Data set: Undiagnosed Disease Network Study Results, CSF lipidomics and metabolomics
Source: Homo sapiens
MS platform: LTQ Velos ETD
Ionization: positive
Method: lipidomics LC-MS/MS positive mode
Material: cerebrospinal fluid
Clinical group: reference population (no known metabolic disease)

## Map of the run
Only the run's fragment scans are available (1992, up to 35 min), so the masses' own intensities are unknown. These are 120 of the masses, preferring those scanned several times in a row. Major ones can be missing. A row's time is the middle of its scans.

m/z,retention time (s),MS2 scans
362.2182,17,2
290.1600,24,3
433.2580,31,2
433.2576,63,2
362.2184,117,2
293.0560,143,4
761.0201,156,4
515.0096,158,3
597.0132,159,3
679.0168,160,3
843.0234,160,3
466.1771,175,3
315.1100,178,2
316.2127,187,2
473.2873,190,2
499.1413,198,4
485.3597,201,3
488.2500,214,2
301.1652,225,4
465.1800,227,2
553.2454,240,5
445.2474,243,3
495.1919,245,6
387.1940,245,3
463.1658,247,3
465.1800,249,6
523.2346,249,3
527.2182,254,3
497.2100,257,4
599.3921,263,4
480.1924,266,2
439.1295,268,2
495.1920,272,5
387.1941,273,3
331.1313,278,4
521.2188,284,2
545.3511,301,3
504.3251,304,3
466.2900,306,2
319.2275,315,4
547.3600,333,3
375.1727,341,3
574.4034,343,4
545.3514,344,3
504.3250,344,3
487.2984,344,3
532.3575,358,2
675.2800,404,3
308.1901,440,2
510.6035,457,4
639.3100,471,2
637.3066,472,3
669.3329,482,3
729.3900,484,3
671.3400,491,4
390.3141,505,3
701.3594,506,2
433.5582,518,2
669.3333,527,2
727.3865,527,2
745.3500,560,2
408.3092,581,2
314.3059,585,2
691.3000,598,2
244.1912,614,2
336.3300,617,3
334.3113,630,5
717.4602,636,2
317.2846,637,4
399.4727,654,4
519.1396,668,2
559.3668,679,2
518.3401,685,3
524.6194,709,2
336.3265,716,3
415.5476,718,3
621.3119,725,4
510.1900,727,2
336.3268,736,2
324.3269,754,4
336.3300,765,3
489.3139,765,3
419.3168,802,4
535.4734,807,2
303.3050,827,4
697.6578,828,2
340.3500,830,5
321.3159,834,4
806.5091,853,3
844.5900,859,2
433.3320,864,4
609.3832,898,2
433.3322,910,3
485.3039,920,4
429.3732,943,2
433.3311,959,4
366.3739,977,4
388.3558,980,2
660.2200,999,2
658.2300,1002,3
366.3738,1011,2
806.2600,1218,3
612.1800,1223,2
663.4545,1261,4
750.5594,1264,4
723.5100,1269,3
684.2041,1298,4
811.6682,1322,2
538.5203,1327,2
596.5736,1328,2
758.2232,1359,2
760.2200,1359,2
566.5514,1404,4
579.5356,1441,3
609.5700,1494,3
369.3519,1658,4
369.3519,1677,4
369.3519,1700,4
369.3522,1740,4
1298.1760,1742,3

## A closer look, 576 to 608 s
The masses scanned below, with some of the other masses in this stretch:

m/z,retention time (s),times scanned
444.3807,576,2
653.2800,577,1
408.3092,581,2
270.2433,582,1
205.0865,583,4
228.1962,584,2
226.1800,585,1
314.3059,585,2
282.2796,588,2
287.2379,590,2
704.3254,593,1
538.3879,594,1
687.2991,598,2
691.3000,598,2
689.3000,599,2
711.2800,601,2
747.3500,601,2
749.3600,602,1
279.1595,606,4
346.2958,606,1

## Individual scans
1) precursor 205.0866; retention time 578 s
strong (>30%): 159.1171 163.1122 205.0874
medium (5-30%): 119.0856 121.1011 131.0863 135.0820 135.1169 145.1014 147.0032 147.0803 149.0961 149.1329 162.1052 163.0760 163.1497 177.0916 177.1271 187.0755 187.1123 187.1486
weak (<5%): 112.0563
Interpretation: Ion formula probably C12H13O3+. A better scan would help confirm this.

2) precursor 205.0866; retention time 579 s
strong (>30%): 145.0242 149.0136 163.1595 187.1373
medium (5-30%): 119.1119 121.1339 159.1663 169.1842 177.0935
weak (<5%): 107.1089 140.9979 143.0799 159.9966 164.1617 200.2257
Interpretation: Ion formula probably C12H13O3+. A better scan would help confirm this. Some main peaks are unassigned, so the spectrum may be mixed.

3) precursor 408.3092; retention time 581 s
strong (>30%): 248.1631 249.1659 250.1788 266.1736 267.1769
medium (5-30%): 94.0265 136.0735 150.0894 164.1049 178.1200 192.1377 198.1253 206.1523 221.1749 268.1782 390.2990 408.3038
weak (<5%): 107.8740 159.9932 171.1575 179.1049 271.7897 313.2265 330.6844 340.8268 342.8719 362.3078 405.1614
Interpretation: Ion formula probably C22H43NNaO4+. This ion alone may not settle the call. (p = 0.64).
Peaks: m/z 94.0265 C3H5NNaO+; m/z 136.0735 C6H11NNaO+; m/z 150.0894 C7H13NNaO+; m/z 164.1049 C8H15NNaO+; m/z 178.1200 C9H17NNaO+; m/z 206.1523 C11H21NNaO+; m/z 221.1749 C11H25O4+; m/z 248.1631 C13H23NNaO2+; m/z 250.1788 C13H25NNaO2+; m/z 266.1736 C13H25NNaO3+; m/z 390.2990 C22H41NNaO3+ (H2O lost)

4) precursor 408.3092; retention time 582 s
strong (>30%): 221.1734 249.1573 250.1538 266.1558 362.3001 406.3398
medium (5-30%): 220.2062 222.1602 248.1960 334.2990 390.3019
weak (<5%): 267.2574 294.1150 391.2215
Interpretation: Ion formula probably C22H43NNaO4+. This ion alone may not settle the call.

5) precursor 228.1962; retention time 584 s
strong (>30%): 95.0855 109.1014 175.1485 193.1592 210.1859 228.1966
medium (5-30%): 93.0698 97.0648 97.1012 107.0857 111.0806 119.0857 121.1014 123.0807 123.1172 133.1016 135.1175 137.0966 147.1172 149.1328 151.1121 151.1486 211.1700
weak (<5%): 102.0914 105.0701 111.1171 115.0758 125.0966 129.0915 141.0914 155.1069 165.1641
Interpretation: Ion formula C13H26NO2+; adduct and structure open. (p = 1.00). Class: Fatty Acyls.
Peaks: m/z 93.0698 C7H9+; m/z 95.0855 C7H11+; m/z 97.0648 C6H9O+; m/z 97.1012 C7H13+; m/z 107.0857 C8H11+; m/z 109.1014 C8H13+; m/z 111.0806 C7H11O+; m/z 111.1171 C8H15+; m/z 115.0758 C6H11O2+; m/z 119.0857 C9H11+; m/z 121.1014 C9H13+; m/z 123.0807 C8H11O+; m/z 123.1172 C9H15+; m/z 129.0915 C7H13O2+ (C6H13N lost); m/z 133.1016 C10H13+; m/z 135.1175 C10H15+; m/z 147.1172 C11H15+; m/z 149.1328 C11H17+; m/z 151.1121 C10H15O+; m/z 151.1486 C11H19+ (C2H7NO2 lost); m/z 165.1641 C12H21+ (CH5NO2 lost); m/z 175.1485 C13H19+ (2 H2O + NH3 lost); m/z 193.1592 C13H21O+ (H2O + NH3 lost); m/z 210.1859 C13H24NO+ (H2O lost); m/z 211.1700 C13H23O2+ (NH3 lost); m/z 228.1966 C13H26NO2+ precursor

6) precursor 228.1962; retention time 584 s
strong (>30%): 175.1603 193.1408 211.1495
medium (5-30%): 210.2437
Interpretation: Ion formula C13H26NO2+; adduct and structure open. A better scan would help confirm this. Some main peaks are unassigned, so the spectrum may be mixed.

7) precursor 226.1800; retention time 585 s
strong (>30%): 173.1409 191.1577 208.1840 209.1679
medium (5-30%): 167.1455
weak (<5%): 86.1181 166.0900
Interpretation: Ion formula probably C13H24NO2+. A better scan would help confirm this. Some main peaks are unassigned, so the spectrum may be mixed.

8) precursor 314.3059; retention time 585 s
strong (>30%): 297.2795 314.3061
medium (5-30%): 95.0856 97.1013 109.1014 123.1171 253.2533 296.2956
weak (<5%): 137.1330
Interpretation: Putatively Heptadecanoyl Ethanolamide (C19H39NO2, [M+H]+): CCCCCCCCCCCCCCCCC(=O)NCCO Lipid shorthand: NAE 17:0. Chain isomers are possible.
Peaks: m/z 95.0856 C7H11+; m/z 97.1013 C7H13+; m/z 109.1014 C8H13+; m/z 123.1171 C9H15+; m/z 253.2533 C17H33O+ (C2H7NO lost); m/z 296.2956 C19H38NO+ (H2O lost); m/z 297.2795 C19H37O2+ (NH3 lost); m/z 314.3061 C19H40NO2+ precursor

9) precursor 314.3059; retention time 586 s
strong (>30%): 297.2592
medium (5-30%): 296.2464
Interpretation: Ion formula C19H40NO2+; adduct and structure open. Some main peaks are unassigned, so the spectrum may be mixed.

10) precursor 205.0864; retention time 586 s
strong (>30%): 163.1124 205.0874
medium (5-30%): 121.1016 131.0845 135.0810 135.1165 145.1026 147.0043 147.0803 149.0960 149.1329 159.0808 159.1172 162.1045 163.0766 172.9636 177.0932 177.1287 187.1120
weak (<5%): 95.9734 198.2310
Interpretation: Ion formula probably C12H13O3+. A better scan would help confirm this.

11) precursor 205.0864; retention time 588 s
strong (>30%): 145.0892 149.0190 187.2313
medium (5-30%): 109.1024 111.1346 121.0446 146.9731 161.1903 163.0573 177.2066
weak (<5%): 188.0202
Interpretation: Ion formula probably C12H13O3+. A better scan would help confirm this. Some main peaks are unassigned, so the spectrum may be mixed.

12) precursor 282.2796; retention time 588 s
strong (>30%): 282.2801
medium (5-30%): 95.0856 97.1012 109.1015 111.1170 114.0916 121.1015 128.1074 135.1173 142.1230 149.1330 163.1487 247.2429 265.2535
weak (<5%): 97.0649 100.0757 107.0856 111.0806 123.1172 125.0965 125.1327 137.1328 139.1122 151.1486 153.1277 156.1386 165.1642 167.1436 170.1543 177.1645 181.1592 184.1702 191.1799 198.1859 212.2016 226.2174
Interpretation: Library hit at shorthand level: FA 18:1 amide | C18H35NO | [M+H]+.
Peaks: m/z 95.0856 C7H11+; m/z 97.0649 C6H9O+; m/z 97.1012 C7H13+; m/z 100.0757 C5H10NO+; m/z 107.0856 C8H11+; m/z 109.1015 C8H13+; m/z 111.0806 C7H11O+; m/z 111.1170 C8H15+; m/z 114.0916 C6H12NO+; m/z 121.1015 C9H13+; m/z 123.1172 C9H15+; m/z 125.0965 C8H13O+; m/z 125.1327 C9H17+; m/z 128.1074 C7H14NO+; m/z 135.1173 C10H15+; m/z 137.1328 C10H17+; m/z 139.1122 C9H15O+; m/z 142.1230 C8H16NO+; m/z 149.1330 C11H17+; m/z 151.1486 C11H19+; m/z 153.1277 C10H17O+; m/z 156.1386 C9H18NO+; m/z 165.1642 C12H21+; m/z 167.1436 C11H19O+; m/z 170.1543 C10H20NO+; m/z 181.1592 C12H21O+; m/z 184.1702 C11H22NO+ (C7H14 lost); m/z 198.1859 C12H24NO+ (C6H12 lost); m/z 212.2016 C13H26NO+ (C5H10 lost); m/z 226.2174 C14H28NO+ (C4H8 lost); m/z 247.2429 C18H31+ (H2O + NH3 lost); m/z 265.2535 C18H33O+ (NH3 lost); m/z 282.2801 C18H36NO+ precursor

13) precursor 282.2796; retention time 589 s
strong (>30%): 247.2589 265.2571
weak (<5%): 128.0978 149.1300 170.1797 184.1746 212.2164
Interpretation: Ion formula C18H36NO+; adduct and structure open. A better scan would help confirm this.

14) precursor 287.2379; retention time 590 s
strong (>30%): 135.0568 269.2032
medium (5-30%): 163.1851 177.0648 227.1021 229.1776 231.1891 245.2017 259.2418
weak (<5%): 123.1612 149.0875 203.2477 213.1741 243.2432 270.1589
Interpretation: Ion formula C20H31O+; adduct and structure open. A better scan would help confirm this. Some main peaks are unassigned, so the spectrum may be mixed.

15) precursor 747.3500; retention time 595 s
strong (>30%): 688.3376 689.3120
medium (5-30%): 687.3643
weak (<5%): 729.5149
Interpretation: Ranked ion formulas (unconfirmed): C37H57NaO12P+, score 0.09.

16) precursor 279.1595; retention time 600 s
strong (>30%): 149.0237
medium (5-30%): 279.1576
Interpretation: [M+H]+ of C16H22O4; a weak lead is Dibutyl phthalate, CCCCOC(=O)c1ccccc1C(=O)OCCCC or something close to it. (p = 0.52).
Peaks: m/z 149.0237 C8H5O3+; m/z 279.1576 C16H23O4+ precursor

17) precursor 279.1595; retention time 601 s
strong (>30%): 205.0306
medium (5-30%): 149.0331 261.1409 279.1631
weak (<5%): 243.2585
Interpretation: Ion formula C16H23O4+; adduct and structure open. A better scan would help confirm this. Some main peaks are unassigned, so the spectrum may be mixed.

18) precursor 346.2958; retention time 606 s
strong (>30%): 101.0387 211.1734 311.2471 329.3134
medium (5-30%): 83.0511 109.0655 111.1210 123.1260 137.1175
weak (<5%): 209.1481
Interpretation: Ion formula probably C19H40NO4+.

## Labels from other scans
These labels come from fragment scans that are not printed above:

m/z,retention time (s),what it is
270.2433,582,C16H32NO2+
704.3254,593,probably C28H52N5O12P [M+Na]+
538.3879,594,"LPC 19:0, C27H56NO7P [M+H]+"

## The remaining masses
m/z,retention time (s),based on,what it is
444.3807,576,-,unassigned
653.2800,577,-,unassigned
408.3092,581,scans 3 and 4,tentatively C22H43NNaO4+
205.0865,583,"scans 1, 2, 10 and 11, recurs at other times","tentatively C12H13O3+ (perhaps background, or a peak's tail)"
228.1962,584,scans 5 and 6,C13H26NO2+
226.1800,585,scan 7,tentatively C13H24NO2+ (the spectrum may be mixed)
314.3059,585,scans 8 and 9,"putatively Heptadecanoyl Ethanolamide or an isomer, C19H39NO2 [M+H]+"
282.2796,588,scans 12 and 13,"putatively FA 18:1 amide, C18H35NO [M+H]+, usually a lab contaminant"
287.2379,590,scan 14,probably C20H31O+ (the spectrum may be mixed)
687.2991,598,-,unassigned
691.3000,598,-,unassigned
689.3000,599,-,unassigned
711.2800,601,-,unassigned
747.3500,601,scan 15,unassigned
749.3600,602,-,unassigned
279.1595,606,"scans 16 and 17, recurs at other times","tentatively Dibutyl phthalate or an isomer, C16H22O4 [M+H]+, usually a lab contaminant (perhaps background, or a peak's tail)"
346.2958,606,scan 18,tentatively C19H40NO4+